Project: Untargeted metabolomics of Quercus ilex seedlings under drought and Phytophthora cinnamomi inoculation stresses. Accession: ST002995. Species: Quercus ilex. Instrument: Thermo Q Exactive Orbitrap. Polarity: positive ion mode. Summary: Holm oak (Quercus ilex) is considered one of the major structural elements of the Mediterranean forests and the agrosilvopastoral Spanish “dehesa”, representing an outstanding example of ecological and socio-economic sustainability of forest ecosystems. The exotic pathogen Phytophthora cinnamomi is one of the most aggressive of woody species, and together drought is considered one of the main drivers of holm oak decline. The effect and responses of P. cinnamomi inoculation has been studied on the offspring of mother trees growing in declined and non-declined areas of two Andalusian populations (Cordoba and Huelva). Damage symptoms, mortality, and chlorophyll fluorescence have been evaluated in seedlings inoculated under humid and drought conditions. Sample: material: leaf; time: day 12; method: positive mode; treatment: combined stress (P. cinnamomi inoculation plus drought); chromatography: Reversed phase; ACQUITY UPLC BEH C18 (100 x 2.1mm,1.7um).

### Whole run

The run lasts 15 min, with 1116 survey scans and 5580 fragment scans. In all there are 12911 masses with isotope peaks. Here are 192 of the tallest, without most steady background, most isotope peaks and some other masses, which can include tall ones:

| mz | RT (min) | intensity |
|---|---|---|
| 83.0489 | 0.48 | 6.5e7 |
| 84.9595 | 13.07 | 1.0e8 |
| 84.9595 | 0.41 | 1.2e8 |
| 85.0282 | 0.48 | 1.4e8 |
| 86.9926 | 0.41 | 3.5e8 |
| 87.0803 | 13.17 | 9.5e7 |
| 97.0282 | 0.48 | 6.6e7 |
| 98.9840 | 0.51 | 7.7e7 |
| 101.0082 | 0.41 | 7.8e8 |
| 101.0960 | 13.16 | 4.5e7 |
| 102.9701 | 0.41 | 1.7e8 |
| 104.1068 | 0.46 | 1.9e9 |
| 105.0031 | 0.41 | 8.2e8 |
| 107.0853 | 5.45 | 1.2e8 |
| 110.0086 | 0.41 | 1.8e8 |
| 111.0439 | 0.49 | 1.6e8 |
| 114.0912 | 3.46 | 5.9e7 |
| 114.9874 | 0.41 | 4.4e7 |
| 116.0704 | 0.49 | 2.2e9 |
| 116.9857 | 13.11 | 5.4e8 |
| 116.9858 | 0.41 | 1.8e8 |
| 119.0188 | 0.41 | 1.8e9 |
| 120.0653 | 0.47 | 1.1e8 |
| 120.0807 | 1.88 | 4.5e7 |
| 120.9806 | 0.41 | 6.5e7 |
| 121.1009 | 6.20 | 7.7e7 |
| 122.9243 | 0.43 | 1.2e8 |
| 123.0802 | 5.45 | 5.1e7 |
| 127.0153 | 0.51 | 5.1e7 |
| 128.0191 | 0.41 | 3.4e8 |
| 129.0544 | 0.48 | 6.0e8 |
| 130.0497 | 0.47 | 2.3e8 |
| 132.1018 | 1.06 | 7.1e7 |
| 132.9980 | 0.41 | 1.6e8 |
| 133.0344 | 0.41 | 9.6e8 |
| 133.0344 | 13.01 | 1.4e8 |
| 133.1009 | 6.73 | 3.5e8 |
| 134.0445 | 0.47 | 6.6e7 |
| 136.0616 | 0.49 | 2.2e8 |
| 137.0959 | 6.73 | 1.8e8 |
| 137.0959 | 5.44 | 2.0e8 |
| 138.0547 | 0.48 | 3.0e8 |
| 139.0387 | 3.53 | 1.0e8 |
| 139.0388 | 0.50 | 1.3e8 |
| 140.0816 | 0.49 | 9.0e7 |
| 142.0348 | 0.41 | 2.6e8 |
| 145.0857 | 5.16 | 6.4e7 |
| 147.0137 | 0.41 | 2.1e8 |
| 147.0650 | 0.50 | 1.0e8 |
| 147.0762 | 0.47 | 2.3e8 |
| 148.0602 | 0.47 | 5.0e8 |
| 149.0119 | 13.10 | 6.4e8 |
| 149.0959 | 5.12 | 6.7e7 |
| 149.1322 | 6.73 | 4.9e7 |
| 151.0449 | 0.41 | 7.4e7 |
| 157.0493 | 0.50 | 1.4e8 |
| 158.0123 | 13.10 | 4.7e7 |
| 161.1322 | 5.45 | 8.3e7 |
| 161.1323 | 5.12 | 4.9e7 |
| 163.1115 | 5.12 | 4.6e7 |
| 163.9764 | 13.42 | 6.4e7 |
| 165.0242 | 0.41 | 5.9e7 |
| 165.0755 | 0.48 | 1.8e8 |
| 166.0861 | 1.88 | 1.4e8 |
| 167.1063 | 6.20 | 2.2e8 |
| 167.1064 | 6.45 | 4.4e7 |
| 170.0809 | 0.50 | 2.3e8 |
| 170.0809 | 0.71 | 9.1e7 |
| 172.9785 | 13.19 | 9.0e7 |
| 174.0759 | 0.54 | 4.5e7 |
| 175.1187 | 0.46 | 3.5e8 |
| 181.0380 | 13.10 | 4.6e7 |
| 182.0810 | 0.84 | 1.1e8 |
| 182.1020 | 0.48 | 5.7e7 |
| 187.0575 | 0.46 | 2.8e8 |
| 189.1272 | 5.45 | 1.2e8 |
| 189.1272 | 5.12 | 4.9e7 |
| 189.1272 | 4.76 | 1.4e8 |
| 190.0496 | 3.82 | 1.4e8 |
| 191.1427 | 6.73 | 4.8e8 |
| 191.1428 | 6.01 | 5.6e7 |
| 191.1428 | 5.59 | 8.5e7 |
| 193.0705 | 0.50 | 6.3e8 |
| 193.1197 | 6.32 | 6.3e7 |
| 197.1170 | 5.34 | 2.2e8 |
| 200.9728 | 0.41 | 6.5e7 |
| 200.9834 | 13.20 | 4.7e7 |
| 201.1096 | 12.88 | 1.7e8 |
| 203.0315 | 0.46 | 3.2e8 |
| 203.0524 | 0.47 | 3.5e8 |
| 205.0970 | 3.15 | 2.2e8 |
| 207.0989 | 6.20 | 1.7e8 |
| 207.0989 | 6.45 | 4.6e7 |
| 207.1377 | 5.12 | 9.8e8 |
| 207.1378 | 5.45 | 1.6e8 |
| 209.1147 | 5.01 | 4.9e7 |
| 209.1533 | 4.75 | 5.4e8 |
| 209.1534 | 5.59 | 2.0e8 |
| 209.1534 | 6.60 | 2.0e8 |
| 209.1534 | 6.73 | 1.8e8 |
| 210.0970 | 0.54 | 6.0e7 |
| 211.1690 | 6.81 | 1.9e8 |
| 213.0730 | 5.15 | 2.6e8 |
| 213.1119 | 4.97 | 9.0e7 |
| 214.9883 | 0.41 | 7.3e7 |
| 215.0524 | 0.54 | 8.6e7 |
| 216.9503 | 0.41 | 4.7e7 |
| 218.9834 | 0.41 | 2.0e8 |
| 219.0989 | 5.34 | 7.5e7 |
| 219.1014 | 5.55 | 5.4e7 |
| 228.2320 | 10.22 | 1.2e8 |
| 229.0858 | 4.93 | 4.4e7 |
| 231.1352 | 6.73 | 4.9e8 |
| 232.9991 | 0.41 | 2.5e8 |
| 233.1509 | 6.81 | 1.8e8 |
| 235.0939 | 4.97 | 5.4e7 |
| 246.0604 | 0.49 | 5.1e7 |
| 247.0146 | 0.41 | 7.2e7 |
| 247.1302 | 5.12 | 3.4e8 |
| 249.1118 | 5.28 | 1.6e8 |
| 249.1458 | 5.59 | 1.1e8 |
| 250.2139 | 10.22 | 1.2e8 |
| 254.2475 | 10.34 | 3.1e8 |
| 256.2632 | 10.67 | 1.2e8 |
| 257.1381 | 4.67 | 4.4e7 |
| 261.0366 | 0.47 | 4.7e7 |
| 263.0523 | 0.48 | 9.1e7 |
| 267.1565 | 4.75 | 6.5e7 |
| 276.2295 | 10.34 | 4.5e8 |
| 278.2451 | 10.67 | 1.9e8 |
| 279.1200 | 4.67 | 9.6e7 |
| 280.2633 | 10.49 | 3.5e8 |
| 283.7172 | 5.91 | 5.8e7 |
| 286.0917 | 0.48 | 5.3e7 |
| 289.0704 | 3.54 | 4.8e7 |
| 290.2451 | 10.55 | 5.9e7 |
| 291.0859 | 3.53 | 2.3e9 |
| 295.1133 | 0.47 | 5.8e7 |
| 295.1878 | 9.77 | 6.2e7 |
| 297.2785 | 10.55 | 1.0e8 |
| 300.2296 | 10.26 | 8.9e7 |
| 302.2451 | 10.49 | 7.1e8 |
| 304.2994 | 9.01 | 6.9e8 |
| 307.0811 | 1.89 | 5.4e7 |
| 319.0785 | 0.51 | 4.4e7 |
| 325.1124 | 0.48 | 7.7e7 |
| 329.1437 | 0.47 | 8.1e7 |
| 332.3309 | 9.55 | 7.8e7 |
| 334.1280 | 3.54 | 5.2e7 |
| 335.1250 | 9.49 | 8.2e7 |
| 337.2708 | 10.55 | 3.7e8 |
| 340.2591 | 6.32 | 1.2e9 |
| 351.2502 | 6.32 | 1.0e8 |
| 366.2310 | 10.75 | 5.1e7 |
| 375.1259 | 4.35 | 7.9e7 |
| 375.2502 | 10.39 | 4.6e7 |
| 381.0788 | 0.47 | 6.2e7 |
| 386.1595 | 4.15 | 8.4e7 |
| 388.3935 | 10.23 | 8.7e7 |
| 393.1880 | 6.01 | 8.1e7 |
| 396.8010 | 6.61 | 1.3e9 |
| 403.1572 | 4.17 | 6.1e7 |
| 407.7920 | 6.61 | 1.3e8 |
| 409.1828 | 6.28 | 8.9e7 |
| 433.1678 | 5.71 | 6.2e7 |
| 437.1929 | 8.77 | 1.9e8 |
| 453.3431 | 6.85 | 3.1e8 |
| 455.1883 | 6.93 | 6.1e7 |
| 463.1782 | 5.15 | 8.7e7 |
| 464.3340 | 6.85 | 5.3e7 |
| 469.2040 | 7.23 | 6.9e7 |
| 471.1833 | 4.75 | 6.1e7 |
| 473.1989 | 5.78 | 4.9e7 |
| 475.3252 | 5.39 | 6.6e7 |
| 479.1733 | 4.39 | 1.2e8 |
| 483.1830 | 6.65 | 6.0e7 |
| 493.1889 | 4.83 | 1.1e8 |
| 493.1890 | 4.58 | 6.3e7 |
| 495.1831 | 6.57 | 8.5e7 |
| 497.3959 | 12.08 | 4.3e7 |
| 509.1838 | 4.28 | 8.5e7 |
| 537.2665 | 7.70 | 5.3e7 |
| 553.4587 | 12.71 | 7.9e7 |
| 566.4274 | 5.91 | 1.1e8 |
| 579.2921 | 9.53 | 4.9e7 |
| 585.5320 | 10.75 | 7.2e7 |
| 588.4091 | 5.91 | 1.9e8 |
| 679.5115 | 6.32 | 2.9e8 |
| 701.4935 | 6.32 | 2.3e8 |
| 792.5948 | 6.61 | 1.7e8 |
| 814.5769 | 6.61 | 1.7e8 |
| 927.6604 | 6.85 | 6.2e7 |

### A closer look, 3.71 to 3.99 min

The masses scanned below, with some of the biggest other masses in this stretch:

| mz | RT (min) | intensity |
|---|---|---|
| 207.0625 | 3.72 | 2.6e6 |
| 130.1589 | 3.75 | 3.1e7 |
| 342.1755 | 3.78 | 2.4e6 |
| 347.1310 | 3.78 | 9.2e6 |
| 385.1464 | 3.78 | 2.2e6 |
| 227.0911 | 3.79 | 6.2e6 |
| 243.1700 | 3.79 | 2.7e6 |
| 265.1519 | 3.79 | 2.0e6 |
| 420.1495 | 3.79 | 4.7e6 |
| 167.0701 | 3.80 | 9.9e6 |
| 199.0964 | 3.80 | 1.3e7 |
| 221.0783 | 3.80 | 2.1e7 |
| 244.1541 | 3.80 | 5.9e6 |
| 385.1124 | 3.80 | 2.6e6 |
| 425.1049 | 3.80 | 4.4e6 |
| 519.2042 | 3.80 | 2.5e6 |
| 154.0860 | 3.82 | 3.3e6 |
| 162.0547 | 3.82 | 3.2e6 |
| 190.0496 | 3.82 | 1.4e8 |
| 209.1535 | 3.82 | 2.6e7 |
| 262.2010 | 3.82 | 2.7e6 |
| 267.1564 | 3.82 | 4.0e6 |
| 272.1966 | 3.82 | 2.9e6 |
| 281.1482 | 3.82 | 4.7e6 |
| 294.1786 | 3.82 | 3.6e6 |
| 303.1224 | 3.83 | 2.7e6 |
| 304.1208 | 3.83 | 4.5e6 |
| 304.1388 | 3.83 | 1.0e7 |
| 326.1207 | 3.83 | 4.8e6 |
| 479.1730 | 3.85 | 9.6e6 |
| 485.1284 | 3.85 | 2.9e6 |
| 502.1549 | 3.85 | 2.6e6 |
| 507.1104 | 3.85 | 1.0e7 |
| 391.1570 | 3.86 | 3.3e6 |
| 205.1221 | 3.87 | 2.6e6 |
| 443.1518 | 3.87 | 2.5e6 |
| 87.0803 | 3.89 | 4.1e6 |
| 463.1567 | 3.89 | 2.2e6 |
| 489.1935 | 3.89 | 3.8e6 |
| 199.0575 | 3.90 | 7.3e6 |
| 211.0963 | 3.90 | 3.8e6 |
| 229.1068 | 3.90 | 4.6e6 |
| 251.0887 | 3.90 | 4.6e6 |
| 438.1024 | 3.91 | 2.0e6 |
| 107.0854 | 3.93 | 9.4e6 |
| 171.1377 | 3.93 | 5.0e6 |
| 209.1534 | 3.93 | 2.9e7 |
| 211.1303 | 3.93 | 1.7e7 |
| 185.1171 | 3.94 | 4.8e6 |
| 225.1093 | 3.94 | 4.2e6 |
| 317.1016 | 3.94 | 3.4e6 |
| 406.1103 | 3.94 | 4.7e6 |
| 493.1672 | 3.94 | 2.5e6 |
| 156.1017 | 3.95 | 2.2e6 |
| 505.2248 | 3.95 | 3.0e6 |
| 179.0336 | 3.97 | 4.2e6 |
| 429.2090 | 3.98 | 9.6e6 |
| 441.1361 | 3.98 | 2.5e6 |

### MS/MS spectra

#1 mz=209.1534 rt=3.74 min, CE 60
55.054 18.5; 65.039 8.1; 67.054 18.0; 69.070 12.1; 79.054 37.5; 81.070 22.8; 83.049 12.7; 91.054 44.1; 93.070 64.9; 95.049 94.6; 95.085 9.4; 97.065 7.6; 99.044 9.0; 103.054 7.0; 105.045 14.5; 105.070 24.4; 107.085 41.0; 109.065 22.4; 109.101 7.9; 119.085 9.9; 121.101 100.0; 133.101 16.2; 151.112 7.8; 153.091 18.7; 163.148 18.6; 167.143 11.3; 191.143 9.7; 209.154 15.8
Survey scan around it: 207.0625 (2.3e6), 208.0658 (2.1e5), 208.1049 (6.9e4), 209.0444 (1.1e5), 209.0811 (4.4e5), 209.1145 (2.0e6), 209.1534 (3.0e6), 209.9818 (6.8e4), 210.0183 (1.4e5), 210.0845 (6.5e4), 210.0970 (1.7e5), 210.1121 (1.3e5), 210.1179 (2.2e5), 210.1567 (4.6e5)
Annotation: The ion is C13H21O2+.
Peak assignments:
- 55.054 = C4H7+
- 65.039 = C5H5+
- 67.054 = C5H7+
- 69.070 = C5H9+
- 79.054 = C6H7+
- 81.070 = C6H9+
- 83.049 = C5H7O+
- 91.054 = C7H7+
- 93.070 = C7H9+
- 95.049 = C6H7O+
- 95.085 = C7H11+
- 97.065 = C6H9O+
- 99.044 = C5H7O2+
- 103.054 = C8H7+
- 105.070 = C8H9+
- 107.085 = C8H11+
- 109.065 = C7H9O+
- 109.101 = C8H13+
- 119.085 = C9H11+ loss of C4H10O2
- 121.101 = C9H13+ loss of C4H8O2
- 133.101 = C10H13+ loss of C3H8O2
- 151.112 = C10H15O+ loss of C3H6O
- 153.091 = C9H13O2+ loss of C4H8
- 163.148 = C12H19+ loss of CH2O2
- 167.143 = C11H19O+ loss of C2H2O
- 191.143 = C13H19O+ loss of H2O
- 209.154 = precursor

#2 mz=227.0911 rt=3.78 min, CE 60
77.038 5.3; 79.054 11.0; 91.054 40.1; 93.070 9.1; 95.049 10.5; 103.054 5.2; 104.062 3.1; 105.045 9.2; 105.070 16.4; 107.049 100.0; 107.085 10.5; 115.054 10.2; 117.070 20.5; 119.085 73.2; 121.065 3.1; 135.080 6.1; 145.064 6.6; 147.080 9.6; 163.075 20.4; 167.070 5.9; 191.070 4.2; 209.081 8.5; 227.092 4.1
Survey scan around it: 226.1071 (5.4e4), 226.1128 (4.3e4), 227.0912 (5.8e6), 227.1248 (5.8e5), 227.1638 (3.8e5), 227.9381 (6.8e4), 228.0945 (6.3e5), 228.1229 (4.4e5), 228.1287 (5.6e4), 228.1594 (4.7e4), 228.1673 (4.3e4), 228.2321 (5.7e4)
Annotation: C11H15O5+; most likely C11H14O5 as [M+H]+. No structure assigned.
Peak assignments:
- 77.038 = C6H5+
- 79.054 = C6H7+
- 91.054 = C7H7+
- 93.070 = C7H9+
- 95.049 = C6H7O+
- 103.054 = C8H7+
- 105.070 = C8H9+
- 107.049 = C7H7O+
- 107.085 = C8H11+
- 115.054 = C9H7+
- 117.070 = C9H9+
- 119.085 = C9H11+
- 135.080 = C9H11O+ loss of C2H4O4
- 145.064 = C10H9O+
- 147.080 = C10H11O+ loss of CH4O4
- 163.075 = C10H11O2+ loss of CH2O2 + H2O
- 167.070 = C9H11O3+ loss of C2H4O2
- 191.070 = C11H11O3+ loss of 2 H2O
- 209.081 = C11H13O4+ loss of H2O
- 227.092 = precursor
Ranked candidates for C11H14O5 [M+H]+:
- Genipin, COC(=O)C1=COC(O)C2C(CO)=CCC12 (19%)
- something else (81%)

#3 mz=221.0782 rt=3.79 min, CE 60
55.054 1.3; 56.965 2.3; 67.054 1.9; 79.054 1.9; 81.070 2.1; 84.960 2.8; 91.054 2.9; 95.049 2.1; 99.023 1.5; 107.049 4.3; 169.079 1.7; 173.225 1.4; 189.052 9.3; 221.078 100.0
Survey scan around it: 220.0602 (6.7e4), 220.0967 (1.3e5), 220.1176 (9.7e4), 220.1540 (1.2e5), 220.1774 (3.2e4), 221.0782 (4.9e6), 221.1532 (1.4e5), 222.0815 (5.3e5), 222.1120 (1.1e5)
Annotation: Best ion formula, uncertain: C10H14NaO4+.
Peak assignments:
- 55.054 = C4H7+
- 67.054 = C5H7+
- 79.054 = C6H7+
- 81.070 = C6H9+
- 91.054 = C7H7+
- 95.049 = C6H7O+
- 107.049 = C7H7O+
- 189.052 = C9H10NaO3+ loss of CH4O
- 221.078 = precursor

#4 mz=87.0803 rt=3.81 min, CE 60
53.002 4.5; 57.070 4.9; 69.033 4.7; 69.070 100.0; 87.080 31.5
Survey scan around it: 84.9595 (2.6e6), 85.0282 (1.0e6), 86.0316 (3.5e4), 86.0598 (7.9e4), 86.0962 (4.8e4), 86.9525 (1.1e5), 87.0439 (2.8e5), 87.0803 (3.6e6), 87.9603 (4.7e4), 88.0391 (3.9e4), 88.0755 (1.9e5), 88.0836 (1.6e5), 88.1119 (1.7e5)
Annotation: C5H11O+; most likely C5H10O as [M+H]+. No structure assigned.
Peak assignments:
- 57.070 = C4H9+ loss of CH2O
- 69.070 = C5H9+ loss of H2O
- 87.080 = precursor
Ranked candidates for C5H10O [M+H]+:
- Cyclopentanol, OC1CCCC1 (25%)
- 2-Methyltetrahydrofuran, CC1CCCO1 (5%)
- Isoprenol, C=C(C)CCO (4%)
- Tetrahydropyran, C1CCOCC1 (3%)
- something else (63%)

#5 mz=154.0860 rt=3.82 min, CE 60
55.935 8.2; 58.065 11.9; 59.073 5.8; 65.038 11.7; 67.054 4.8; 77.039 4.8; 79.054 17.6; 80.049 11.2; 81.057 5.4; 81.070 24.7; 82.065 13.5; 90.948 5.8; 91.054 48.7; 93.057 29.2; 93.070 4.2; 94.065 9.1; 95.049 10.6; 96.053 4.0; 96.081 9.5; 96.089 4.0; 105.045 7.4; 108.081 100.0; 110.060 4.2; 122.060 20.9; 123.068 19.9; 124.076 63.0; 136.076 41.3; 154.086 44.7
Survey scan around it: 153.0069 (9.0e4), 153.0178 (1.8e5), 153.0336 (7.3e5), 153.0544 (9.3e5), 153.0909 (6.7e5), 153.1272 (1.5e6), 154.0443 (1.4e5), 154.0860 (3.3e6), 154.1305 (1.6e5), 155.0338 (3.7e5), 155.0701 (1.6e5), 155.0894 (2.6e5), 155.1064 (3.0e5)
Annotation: C8H12NO2+; most likely C8H11NO2 as [M+H]+. No structure assigned.
Peak assignments:
- 58.065 = C3H8N+ loss of C5H4O2
- 65.038 = C5H5+ loss of C3H7NO2
- 67.054 = C5H7+ loss of C3H5NO2
- 77.039 = C6H5+ loss of C2H7NO2
- 79.054 = C6H7+ loss of C2H5NO2
- 80.049 = C5H6N+ loss of C3H6O2
- 81.070 = C6H9+ loss of C2H3NO2
- 82.065 = C5H8N+ loss of C3H4O2
- 91.054 = C7H7+ loss of CH5NO2
- 93.057 = C6H7N+•
- 93.070 = C7H9+ loss of CH3NO2
- 94.065 = C6H8N+ loss of C2H4O2
- 95.049 = C6H7O+ loss of C2H5NO
- 96.081 = C6H10N+ loss of C2H2O2
- 108.081 = C7H10N+ loss of CH2O2
- 110.060 = C6H8NO+ loss of C2H4O
- 122.060 = C7H8NO+ loss of CH4O
- 123.068 = C7H9NO+•
- 124.076 = C7H10NO+ loss of CH2O
- 136.076 = C8H10NO+ loss of H2O
- 154.086 = precursor

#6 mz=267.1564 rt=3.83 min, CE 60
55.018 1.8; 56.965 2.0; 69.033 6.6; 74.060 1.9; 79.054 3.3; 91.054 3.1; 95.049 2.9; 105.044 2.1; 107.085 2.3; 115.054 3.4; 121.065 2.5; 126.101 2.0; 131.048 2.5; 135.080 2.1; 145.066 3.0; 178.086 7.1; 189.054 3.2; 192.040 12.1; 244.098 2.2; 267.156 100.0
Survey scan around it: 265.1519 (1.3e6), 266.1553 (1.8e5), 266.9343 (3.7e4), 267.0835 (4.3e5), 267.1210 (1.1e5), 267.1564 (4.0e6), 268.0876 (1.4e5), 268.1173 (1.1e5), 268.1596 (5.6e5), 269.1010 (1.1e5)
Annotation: The ion is C13H24NaO4+. Another ion of the same compound would help confirm this.

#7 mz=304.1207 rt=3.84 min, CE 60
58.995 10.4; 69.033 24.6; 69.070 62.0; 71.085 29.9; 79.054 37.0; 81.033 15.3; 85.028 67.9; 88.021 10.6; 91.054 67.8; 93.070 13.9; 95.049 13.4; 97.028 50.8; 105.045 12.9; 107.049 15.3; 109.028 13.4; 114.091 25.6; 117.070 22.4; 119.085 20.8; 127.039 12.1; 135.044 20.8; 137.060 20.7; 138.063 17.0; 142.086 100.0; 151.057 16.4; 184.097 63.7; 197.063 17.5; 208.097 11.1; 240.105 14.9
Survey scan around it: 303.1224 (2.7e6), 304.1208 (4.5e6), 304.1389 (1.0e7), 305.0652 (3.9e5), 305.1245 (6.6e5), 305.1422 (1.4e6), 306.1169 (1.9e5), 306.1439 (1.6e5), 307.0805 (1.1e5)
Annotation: Best ion formula, uncertain: C13H22NO5S+. The spectrum may be mixed.
Peak assignments:
- 58.995 = C2H3S+
- 69.033 = C4H5O+
- 69.070 = C5H9+
- 71.085 = C5H11+
- 79.054 = C6H7+
- 81.033 = C5H5O+
- 85.028 = C4H5O2+
- 88.021 = C3H6NS+
- 91.054 = C7H7+
- 93.070 = C7H9+
- 95.049 = C6H7O+
- 97.028 = C5H5O2+
- 107.049 = C7H7O+
- 109.028 = C6H5O2+
- 114.091 = C6H12NO+
- 117.070 = C9H9+
- 119.085 = C9H11+
- 127.039 = C6H7O3+
- 135.044 = C8H7O2+
- 137.060 = C8H9O2+
- 142.086 = C7H12NO2+
- 151.057 = C9H11S+
- 184.097 = C9H14NO3+
- 197.063 = C10H13O2S+
- 208.097 = C11H14NO3+
- 240.105 = C12H18NO2S+ loss of CH2O2 + H2O

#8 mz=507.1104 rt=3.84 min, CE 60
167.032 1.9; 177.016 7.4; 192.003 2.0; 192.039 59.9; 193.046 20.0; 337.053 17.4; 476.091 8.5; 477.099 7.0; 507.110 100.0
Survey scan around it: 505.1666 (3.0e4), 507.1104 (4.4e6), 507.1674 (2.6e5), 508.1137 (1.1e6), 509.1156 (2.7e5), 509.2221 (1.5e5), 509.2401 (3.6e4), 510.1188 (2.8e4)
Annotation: Tentatively COc1cc(O)cc(OC)c1OC1OC(COC(=O)c2cc(O)c(O)c(O)c2)C(O)C(O)C1O or a related isomer (C21H24O13, [M+Na]+). Class: Organooxygen compounds.
Peak assignments:
- 177.016 = C7H6NaO4+
- 192.039 = C8H9NaO4+•
- 193.046 = C8H10NaO4+
- 337.053 = C13H14NaO9+
- 476.091 = C20H21NaO12+•
- 477.099 = C20H22NaO12+ loss of CH2O
- 507.110 = precursor

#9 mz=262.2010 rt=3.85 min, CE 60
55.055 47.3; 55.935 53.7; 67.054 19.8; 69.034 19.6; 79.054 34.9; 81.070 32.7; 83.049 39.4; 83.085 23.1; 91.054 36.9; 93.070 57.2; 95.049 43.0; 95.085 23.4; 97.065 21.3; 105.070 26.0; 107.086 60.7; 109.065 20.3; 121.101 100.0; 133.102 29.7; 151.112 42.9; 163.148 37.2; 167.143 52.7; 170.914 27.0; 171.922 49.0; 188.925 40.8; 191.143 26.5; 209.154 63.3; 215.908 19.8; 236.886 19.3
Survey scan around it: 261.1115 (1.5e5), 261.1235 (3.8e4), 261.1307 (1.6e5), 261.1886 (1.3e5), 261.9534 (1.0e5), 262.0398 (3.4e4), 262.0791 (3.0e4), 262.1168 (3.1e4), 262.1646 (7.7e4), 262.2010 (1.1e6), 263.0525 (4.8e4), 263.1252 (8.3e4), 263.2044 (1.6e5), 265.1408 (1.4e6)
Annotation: C13H28NO4+; most likely C13H24O4 as [M+NH4]+. No structure assigned.
Peak assignments:
- 55.055 = C4H7+
- 67.054 = C5H7+
- 69.034 = C4H5O+
- 79.054 = C6H7+
- 81.070 = C6H9+
- 83.049 = C5H7O+
- 83.085 = C6H11+
- 91.054 = C7H7+
- 93.070 = C7H9+
- 95.049 = C6H7O+
- 95.085 = C7H11+
- 97.065 = C6H9O+
- 105.070 = C8H9+
- 107.086 = C8H11+
- 109.065 = C7H9O+
- 121.101 = C9H13+
- 133.102 = C10H13+
- 151.112 = C10H15O+
- 163.148 = C12H19+
- 167.143 = C11H19O+
- 191.143 = C13H19O+
- 209.154 = C13H21O2+ loss of 2 H2O + NH3

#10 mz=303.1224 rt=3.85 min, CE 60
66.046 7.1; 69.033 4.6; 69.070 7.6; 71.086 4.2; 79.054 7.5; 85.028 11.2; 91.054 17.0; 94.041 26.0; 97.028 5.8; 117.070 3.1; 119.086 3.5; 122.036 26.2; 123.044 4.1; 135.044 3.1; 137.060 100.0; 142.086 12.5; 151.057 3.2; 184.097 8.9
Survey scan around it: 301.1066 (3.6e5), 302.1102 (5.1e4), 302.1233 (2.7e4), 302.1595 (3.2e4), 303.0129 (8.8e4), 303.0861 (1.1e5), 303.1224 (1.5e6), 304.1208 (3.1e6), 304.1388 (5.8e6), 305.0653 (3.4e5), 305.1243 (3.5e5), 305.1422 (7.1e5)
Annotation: C17H19O5+; most likely C17H18O5 as [M+H]+. No structure assigned.
Peak assignments:
- 69.033 = C4H5O+
- 69.070 = C5H9+
- 71.086 = C5H11+
- 79.054 = C6H7+
- 85.028 = C4H5O2+
- 91.054 = C7H7+
- 94.041 = C6H6O+•
- 97.028 = C5H5O2+
- 122.036 = C7H6O2+•
- 123.044 = C7H7O2+
- 137.060 = C8H9O2+

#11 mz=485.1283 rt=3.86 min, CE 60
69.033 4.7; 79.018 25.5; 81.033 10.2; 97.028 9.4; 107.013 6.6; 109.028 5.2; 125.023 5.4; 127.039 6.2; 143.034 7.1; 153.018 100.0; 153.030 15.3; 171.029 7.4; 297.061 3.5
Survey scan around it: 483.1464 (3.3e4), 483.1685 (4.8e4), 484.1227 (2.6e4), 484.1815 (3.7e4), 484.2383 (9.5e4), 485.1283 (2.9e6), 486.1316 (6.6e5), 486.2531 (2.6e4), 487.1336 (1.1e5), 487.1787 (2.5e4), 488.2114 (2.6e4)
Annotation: Appears at about the same time as scan 8, and together they fit one molecule, C21H24O13, as [M+Na]+ there and [M+H]+ here. Tentatively COc1cc(O)cc(OC)c1OC1OC(COC(=O)c2cc(O)c(O)c(O)c2)C(O)C(O)C1O or a related isomer (C21H24O13, [M+H]+).
Peak assignments:
- 69.033 = C4H5O+
- 79.018 = C5H3O+
- 81.033 = C5H5O+
- 97.028 = C5H5O2+
- 109.028 = C6H5O2+
- 125.023 = C6H5O3+
- 127.039 = C6H7O3+
- 143.034 = C6H7O4+
- 153.018 = C7H5O4+
- 171.029 = C7H7O5+

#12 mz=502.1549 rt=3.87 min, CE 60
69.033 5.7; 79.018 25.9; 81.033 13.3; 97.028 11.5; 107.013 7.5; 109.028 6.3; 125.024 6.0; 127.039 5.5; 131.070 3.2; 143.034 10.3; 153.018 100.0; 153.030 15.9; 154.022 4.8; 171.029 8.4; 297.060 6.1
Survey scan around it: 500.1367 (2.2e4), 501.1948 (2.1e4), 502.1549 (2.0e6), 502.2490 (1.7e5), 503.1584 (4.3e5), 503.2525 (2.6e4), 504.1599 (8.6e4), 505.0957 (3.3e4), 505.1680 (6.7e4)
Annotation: Comes out with scan 8, and together they fit one molecule, C21H24O13, as [M+Na]+ there and [M+NH4]+ here. Tentatively COc1cc(O)cc(OC)c1OC1OC(COC(=O)c2cc(O)c(O)c(O)c2)C(O)C(O)C1O or a related isomer (C21H24O13, [M+NH4]+). Class: Organooxygen compounds.
Peak assignments:
- 69.033 = C4H5O+
- 79.018 = C5H3O+
- 81.033 = C5H5O+
- 97.028 = C5H5O2+
- 109.028 = C6H5O2+
- 125.024 = C6H5O3+
- 127.039 = C6H7O3+
- 143.034 = C6H7O4+
- 153.018 = C7H5O4+
- 171.029 = C7H7O5+
- 297.060 = C13H13O8+

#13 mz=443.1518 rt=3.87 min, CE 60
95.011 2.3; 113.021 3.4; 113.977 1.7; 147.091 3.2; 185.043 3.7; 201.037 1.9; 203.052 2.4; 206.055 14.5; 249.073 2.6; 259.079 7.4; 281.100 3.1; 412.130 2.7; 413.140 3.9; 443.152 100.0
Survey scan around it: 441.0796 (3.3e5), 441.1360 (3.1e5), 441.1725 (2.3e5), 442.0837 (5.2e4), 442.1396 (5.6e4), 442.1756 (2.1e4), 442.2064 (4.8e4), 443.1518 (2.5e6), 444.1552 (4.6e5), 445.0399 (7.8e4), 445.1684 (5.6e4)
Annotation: C18H28NaO11+; most likely C18H28O11 as [M+Na]+. No structure assigned.
Peak assignments:
- 95.011 = C3H4NaO2+
- 113.021 = C3H6NaO3+
- 185.043 = C6H10NaO5+
- 201.037 = C6H10NaO6+
- 203.052 = C6H12NaO6+
- 206.055 = C9H11NaO4+•
- 249.073 = C11H14NaO5+
- 259.079 = C9H16NaO7+
- 281.100 = C12H18NaO6+
- 443.152 = precursor

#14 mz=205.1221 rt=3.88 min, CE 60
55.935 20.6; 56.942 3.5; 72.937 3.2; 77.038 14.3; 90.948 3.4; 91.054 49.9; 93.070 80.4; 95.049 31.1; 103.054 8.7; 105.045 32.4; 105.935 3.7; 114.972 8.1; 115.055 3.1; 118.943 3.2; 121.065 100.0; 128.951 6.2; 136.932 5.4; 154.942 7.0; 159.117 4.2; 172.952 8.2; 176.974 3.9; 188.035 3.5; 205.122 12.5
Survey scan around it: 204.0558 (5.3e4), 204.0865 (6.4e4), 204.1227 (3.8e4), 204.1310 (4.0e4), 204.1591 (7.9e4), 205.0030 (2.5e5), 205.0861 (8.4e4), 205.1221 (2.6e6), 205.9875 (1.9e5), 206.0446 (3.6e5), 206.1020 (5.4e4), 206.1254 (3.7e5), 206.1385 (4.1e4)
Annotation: The ion is C13H17O2+.
Peak assignments:
- 77.038 = C6H5+
- 91.054 = C7H7+
- 93.070 = C7H9+
- 95.049 = C6H7O+
- 103.054 = C8H7+
- 121.065 = C8H9O+ loss of C5H8O
- 159.117 = C12H15+ loss of CH2O2
- 205.122 = precursor

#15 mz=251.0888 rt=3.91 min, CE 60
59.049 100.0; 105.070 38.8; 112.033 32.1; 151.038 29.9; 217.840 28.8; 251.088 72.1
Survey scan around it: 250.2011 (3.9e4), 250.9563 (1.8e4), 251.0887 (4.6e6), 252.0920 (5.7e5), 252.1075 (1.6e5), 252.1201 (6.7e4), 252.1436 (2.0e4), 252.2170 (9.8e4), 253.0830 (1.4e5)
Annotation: C11H16NaO5+; most likely C11H16O5 as [M+Na]+. No structure assigned. Class: Phenols. Another ion of the same compound would help confirm this.
Peak assignments:
- 59.049 = C3H7O+
- 105.070 = C8H9+
- 151.038 = C8H7O3+
- 251.088 = precursor

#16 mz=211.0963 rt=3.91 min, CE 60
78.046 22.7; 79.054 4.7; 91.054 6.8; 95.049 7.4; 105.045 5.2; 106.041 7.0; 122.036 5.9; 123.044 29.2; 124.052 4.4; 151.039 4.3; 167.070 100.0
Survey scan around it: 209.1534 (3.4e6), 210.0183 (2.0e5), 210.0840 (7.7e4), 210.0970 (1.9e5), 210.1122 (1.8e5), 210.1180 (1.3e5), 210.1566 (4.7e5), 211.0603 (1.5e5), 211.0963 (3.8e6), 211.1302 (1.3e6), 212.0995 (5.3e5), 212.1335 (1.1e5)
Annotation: The ion is C11H15O4+.
Peak assignments:
- 78.046 = C6H6+•
- 79.054 = C6H7+
- 91.054 = C7H7+
- 95.049 = C6H7O+
- 123.044 = C7H7O2+ loss of C4H8O2
- 151.039 = C8H7O3+ loss of C3H8O
- 167.070 = C9H11O3+ loss of C2H4O

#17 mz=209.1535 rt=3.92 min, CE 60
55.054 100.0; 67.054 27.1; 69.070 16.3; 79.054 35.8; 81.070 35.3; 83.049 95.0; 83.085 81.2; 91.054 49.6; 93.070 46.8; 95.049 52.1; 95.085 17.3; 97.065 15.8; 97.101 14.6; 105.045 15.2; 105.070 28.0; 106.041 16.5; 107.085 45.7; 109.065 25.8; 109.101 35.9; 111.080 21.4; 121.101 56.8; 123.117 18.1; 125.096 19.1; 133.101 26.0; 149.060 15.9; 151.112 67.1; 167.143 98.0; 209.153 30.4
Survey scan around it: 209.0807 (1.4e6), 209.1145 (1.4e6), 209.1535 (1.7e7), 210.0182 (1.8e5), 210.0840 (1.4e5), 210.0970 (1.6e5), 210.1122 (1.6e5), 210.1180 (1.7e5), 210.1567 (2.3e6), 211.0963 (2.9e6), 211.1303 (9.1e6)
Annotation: The ion is C13H21O2+.
Peak assignments:
- 55.054 = C4H7+
- 67.054 = C5H7+
- 69.070 = C5H9+
- 79.054 = C6H7+
- 81.070 = C6H9+
- 83.049 = C5H7O+
- 83.085 = C6H11+
- 91.054 = C7H7+
- 93.070 = C7H9+
- 95.049 = C6H7O+
- 95.085 = C7H11+
- 97.065 = C6H9O+
- 97.101 = C7H13+
- 105.070 = C8H9+
- 106.041 = C7H6O+•
- 107.085 = C8H11+
- 109.065 = C7H9O+
- 109.101 = C8H13+
- 111.080 = C7H11O+ loss of C6H10O
- 121.101 = C9H13+ loss of C4H8O2
- 123.117 = C9H15+ loss of C4H6O2
- 125.096 = C8H13O+ loss of C5H8O
- 133.101 = C10H13+ loss of C3H8O2
- 151.112 = C10H15O+ loss of C3H6O
- 167.143 = C11H19O+ loss of C2H2O
- 209.153 = precursor

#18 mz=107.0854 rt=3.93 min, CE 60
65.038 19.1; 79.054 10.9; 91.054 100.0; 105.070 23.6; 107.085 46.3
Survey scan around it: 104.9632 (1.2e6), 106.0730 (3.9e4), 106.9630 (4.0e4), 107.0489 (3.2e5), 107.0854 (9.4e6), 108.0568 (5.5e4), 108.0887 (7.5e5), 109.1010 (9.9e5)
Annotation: The ion is C8H11+.
Peak assignments:
- 65.038 = C5H5+ loss of C3H6
- 79.054 = C6H7+ loss of C2H4
- 91.054 = C7H7+ loss of CH4
- 107.085 = precursor

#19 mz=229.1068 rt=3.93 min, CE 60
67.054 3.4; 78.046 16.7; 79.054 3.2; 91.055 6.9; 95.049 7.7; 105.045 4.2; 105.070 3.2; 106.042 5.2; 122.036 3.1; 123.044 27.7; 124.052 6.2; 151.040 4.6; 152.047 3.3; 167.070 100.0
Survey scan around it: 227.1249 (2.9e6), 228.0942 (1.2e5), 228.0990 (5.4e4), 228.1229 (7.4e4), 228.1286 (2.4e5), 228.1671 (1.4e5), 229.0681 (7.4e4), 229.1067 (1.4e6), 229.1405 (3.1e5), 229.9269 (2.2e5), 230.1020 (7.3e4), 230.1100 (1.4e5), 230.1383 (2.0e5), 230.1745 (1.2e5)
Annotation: Elutes with scan 15, and together they fit one molecule, C11H16O5, as [M+Na]+ there and [M+H]+ here. So this ion is probably C11H17O5+.
Peak assignments:
- 78.046 = C6H6+•
- 91.055 = C7H7+
- 95.049 = C6H7O+
- 123.044 = C7H7O2+
- 151.040 = C8H7O3+
- 167.070 = C9H11O3+ loss of C2H6O2
Ranked candidates for C11H16O5 [M+H]+:
- 3-(4-hydroxy-3,5-dimethoxyphenyl)propane-1,2-diol, COc1cc(CC(O)CO)cc(OC)c1O (49%)
- something else (51%)

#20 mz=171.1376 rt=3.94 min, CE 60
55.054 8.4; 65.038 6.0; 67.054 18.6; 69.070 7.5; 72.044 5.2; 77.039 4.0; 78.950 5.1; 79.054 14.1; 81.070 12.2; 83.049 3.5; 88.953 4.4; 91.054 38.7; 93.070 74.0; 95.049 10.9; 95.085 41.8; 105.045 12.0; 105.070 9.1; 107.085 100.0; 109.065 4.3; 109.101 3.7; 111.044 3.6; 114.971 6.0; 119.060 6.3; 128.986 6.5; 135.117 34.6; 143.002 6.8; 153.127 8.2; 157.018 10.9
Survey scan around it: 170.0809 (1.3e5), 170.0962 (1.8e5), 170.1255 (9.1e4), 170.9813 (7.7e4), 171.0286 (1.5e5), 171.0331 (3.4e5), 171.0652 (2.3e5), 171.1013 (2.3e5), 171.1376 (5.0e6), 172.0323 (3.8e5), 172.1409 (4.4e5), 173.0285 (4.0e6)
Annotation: The ion is C10H19O2+.
Peak assignments:
- 55.054 = C4H7+
- 65.038 = C5H5+
- 67.054 = C5H7+
- 69.070 = C5H9+
- 77.039 = C6H5+
- 79.054 = C6H7+
- 81.070 = C6H9+ loss of C4H10O2
- 91.054 = C7H7+
- 93.070 = C7H9+
- 95.085 = C7H11+ loss of C3H8O2
- 105.070 = C8H9+
- 107.085 = C8H11+
- 109.065 = C7H9O+
- 135.117 = C10H15+ loss of 2 H2O
- 153.127 = C10H17O+ loss of H2O

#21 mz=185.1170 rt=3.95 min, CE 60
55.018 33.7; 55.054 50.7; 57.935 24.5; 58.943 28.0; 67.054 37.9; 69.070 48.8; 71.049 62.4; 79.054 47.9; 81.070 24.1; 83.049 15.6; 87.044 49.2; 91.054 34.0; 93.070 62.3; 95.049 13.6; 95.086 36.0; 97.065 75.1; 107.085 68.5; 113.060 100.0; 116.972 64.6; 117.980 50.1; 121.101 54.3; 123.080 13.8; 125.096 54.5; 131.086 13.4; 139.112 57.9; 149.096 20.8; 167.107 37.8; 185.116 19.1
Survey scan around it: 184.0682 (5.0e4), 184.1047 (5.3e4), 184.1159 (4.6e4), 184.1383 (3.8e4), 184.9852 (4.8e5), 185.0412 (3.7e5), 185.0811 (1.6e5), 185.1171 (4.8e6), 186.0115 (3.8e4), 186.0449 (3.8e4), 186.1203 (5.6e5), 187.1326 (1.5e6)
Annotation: The ion is C10H17O3+.
Peak assignments:
- 55.018 = C3H3O+
- 55.054 = C4H7+
- 67.054 = C5H7+
- 69.070 = C5H9+
- 71.049 = C4H7O+
- 79.054 = C6H7+
- 81.070 = C6H9+
- 83.049 = C5H7O+
- 87.044 = C4H7O2+ loss of C6H10O
- 91.054 = C7H7+
- 93.070 = C7H9+ loss of C3H8O3
- 95.049 = C6H7O+ loss of C4H10O2
- 95.086 = C7H11+ loss of C3H6O3
- 97.065 = C6H9O+ loss of C4H8O2
- 107.085 = C8H11+ loss of C2H6O3
- 113.060 = C6H9O2+ loss of C4H8O
- 121.101 = C9H13+ loss of CH2O2 + H2O
- 123.080 = C8H11O+ loss of C2H6O2
- 125.096 = C8H13O+ loss of C2H4O2
- 131.086 = C10H11+ loss of 3 H2O
- 139.112 = C9H15O+ loss of CH2O2
- 149.096 = C10H13O+ loss of 2 H2O
- 167.107 = C10H15O2+ loss of H2O
- 185.116 = precursor

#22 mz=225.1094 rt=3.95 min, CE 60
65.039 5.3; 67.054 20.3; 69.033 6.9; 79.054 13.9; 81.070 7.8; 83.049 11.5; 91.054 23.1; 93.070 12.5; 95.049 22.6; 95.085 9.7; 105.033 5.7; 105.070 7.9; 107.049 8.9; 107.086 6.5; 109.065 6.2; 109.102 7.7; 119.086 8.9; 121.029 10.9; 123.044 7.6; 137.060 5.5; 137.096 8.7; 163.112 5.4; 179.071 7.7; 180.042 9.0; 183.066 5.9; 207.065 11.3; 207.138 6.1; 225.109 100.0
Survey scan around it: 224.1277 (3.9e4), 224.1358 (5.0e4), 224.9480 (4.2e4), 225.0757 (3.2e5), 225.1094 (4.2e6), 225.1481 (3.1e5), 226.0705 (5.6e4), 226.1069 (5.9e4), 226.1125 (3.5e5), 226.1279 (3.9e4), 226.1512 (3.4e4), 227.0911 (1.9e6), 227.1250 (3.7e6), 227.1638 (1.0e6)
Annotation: Best ion formula, uncertain: C10H18NaO4+. The call may need more than this one scan.
Peak assignments:
- 65.039 = C5H5+
- 67.054 = C5H7+
- 69.033 = C4H5O+
- 79.054 = C6H7+
- 81.070 = C6H9+
- 83.049 = C5H7O+
- 91.054 = C7H7+
- 93.070 = C7H9+
- 95.049 = C6H7O+
- 95.085 = C7H11+
- 105.033 = C7H5O+
- 105.070 = C8H9+
- 107.049 = C7H7O+
- 107.086 = C8H11+
- 109.065 = C7H9O+
- 109.102 = C8H13+
- 119.086 = C9H11+
- 123.044 = C7H7O2+
- 137.060 = C8H9O2+
- 137.096 = C9H13O+
- 225.109 = precursor

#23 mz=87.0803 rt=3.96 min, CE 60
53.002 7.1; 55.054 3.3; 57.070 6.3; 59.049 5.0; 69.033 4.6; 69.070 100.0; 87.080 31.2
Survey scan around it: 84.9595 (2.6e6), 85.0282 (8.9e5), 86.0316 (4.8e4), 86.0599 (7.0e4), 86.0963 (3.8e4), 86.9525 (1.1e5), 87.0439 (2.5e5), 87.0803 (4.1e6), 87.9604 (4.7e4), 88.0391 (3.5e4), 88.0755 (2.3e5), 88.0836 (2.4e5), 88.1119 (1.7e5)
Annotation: C5H11O+; most likely C5H10O as [M+H]+. No structure assigned.
Peak assignments:
- 57.070 = C4H9+ loss of CH2O
- 59.049 = C3H7O+ loss of C2H4
- 69.070 = C5H9+ loss of H2O
- 87.080 = precursor
Ranked candidates for C5H10O [M+H]+:
- Cyclopentanol, OC1CCCC1 (25%)
- 2-Methyltetrahydrofuran, CC1CCCO1 (5%)
- Isoprenol, C=C(C)CCO (4%)
- Tetrahydropyran, C1CCOCC1 (3%)
- something else (63%)

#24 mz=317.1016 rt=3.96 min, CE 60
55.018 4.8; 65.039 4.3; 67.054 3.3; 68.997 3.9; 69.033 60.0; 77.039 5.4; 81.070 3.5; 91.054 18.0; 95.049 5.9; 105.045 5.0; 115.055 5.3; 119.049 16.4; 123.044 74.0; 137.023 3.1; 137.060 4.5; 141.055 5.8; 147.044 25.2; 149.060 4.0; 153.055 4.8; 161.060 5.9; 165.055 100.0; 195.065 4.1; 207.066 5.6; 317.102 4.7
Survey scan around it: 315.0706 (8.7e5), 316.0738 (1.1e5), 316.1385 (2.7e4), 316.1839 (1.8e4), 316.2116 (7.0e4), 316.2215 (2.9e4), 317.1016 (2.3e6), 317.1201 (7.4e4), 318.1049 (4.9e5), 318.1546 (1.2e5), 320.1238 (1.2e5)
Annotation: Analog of 3`,4,4`,5,7-Pentahydroxyflavan (Oc1cc(O)c2c(c1)OC(c1ccc(O)c(O)c1)CC2O); mass difference +26.0157, +C2H2. Formula C17H16O6, [M+H]+. Most simply C2H2 more (two carbons and a double bond), position undetermined. The scaffold is a hypothesis.
Peak assignments:
- 55.018 = C3H3O+
- 65.039 = C5H5+
- 67.054 = C5H7+
- 68.997 = C3HO2+
- 69.033 = C4H5O+
- 77.039 = C6H5+
- 81.070 = C6H9+
- 91.054 = C7H7+
- 95.049 = C6H7O+
- 115.055 = C9H7+
- 119.049 = C8H7O+
- 123.044 = C7H7O2+
- 137.023 = C7H5O3+
- 137.060 = C8H9O2+
- 147.044 = C9H7O2+
- 149.060 = C9H9O2+
- 153.055 = C8H9O3+
- 161.060 = C10H9O2+
- 165.055 = C9H9O3+
- 317.102 = precursor

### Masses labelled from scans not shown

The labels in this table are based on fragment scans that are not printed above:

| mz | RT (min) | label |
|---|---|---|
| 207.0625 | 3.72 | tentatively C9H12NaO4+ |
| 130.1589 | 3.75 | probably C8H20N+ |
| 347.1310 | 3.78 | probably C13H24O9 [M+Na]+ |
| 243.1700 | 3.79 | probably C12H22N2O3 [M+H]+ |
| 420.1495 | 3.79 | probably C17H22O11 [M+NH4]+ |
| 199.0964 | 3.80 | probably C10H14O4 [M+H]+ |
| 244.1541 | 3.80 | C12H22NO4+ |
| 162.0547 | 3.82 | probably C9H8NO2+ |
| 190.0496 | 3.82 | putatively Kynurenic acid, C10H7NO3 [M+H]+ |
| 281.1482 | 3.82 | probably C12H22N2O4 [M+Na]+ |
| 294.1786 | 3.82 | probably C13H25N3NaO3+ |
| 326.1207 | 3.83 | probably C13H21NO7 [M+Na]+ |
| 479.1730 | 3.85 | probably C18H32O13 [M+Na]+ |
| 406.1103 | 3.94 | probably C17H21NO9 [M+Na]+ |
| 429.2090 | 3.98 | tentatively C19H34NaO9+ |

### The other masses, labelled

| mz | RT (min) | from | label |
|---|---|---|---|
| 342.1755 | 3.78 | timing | probably [M+NH4]+ of the molecule that gives 347.1310 (C13H24O9) |
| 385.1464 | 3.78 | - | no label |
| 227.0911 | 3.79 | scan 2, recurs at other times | probably C11H14O5 [M+H]+ (perhaps background, or a peak's tail) |
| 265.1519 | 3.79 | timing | probably [M+Na]+ of the molecule that gives 243.1700 (C12H22N2O3) |
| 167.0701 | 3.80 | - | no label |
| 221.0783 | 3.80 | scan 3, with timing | probably [M+Na]+ of the molecule that gives 199.0964 (C10H14O4) |
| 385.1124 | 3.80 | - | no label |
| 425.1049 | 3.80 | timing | probably [M+Na]+ of the molecule that gives 420.1495 (C17H22O11) |
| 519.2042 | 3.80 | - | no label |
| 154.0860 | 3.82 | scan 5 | probably C8H11NO2 [M+H]+ |
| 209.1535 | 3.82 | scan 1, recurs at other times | C13H21O2+ (perhaps background, or a peak's tail) |
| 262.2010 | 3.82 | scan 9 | probably C13H24O4 [M+NH4]+ |
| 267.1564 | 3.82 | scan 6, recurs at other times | probably C13H24NaO4+ (perhaps background, or a peak's tail) |
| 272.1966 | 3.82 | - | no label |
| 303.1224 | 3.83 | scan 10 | probably C17H18O5 [M+H]+ |
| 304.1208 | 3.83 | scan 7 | tentatively C13H22NO5S+ (the spectrum may be mixed) |
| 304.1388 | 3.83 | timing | probably [M+H]+ of the molecule that gives 326.1207 (C13H21NO7) |
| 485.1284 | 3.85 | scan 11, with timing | probably [M+H]+ of the molecule that gives 507.1104 (C21H24O13) |
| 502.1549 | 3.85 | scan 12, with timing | probably [M+NH4]+ of the molecule that gives 507.1104 (C21H24O13) |
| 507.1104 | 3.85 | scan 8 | tentatively COc1cc(O)cc(OC)c1OC1OC(COC(=O)c2cc(O)c(O)c(O)c2)C(O)C(O)C1O or an isomer, C21H24O13 [M+Na]+ |
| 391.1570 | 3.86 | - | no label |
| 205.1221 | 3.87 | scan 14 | C13H17O2+ |
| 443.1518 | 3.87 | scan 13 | probably C18H28O11 [M+Na]+ |
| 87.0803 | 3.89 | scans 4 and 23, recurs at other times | probably C5H10O [M+H]+ (perhaps background, or a peak's tail) |
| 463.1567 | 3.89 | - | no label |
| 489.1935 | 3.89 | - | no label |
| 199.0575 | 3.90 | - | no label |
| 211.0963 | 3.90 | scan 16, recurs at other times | C11H15O4+ (perhaps background, or a peak's tail) |
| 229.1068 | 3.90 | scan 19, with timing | probably [M+H]+ of the molecule that gives 251.0887 (C11H16O5) |
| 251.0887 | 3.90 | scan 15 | probably C11H16O5 [M+Na]+ |
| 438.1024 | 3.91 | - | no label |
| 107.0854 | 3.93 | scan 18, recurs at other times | C8H11+ (perhaps background, or a peak's tail) |
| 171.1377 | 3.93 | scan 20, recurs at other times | C10H19O2+ (perhaps background, or a peak's tail) |
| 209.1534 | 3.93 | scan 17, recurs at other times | C13H21O2+ (perhaps background, or a peak's tail) |
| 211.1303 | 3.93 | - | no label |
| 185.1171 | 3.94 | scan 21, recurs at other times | C10H17O3+ (perhaps background, or a peak's tail) |
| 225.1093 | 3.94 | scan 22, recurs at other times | tentatively C10H18NaO4+ (perhaps background, or a peak's tail) |
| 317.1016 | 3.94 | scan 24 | probably C17H16O6 [M+H]+ |
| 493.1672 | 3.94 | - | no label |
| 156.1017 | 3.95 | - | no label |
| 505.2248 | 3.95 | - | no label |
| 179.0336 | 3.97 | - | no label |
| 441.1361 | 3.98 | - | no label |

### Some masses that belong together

- At 3.78 min, 2 masses probably come from one molecule, C13H24O9: 347.1310 [M+Na]+ and 342.1755 [M+NH4]+.
- At 3.79 min, 2 masses probably come from one molecule, C17H22O11: 420.1495 [M+NH4]+ and 425.1049 [M+Na]+.
- At 3.79 min, 2 masses probably come from one molecule, C12H22N2O3: 243.1700 [M+H]+ and 265.1519 [M+Na]+.
- At 3.80 min, 2 masses probably come from one molecule, C10H14O4: 199.0964 [M+H]+ and 221.0783 [M+Na]+.
- At 3.83 min, 2 masses probably come from one molecule, C13H21NO7: 326.1207 [M+Na]+ and 304.1388 [M+H]+.
- At 3.85 min, 3 masses probably come from one molecule, tentatively COc1cc(O)cc(OC)c1OC1OC(COC(=O)c2cc(O)c(O)c(O)c2)C(O)C(O)C1O or an isomer (C21H24O13): 507.1104 [M+Na]+, 485.1284 [M+H]+ and 502.1549 [M+NH4]+.
- At 3.90 min, 2 masses probably come from one molecule, C11H16O5: 251.0887 [M+Na]+ and 229.1068 [M+H]+.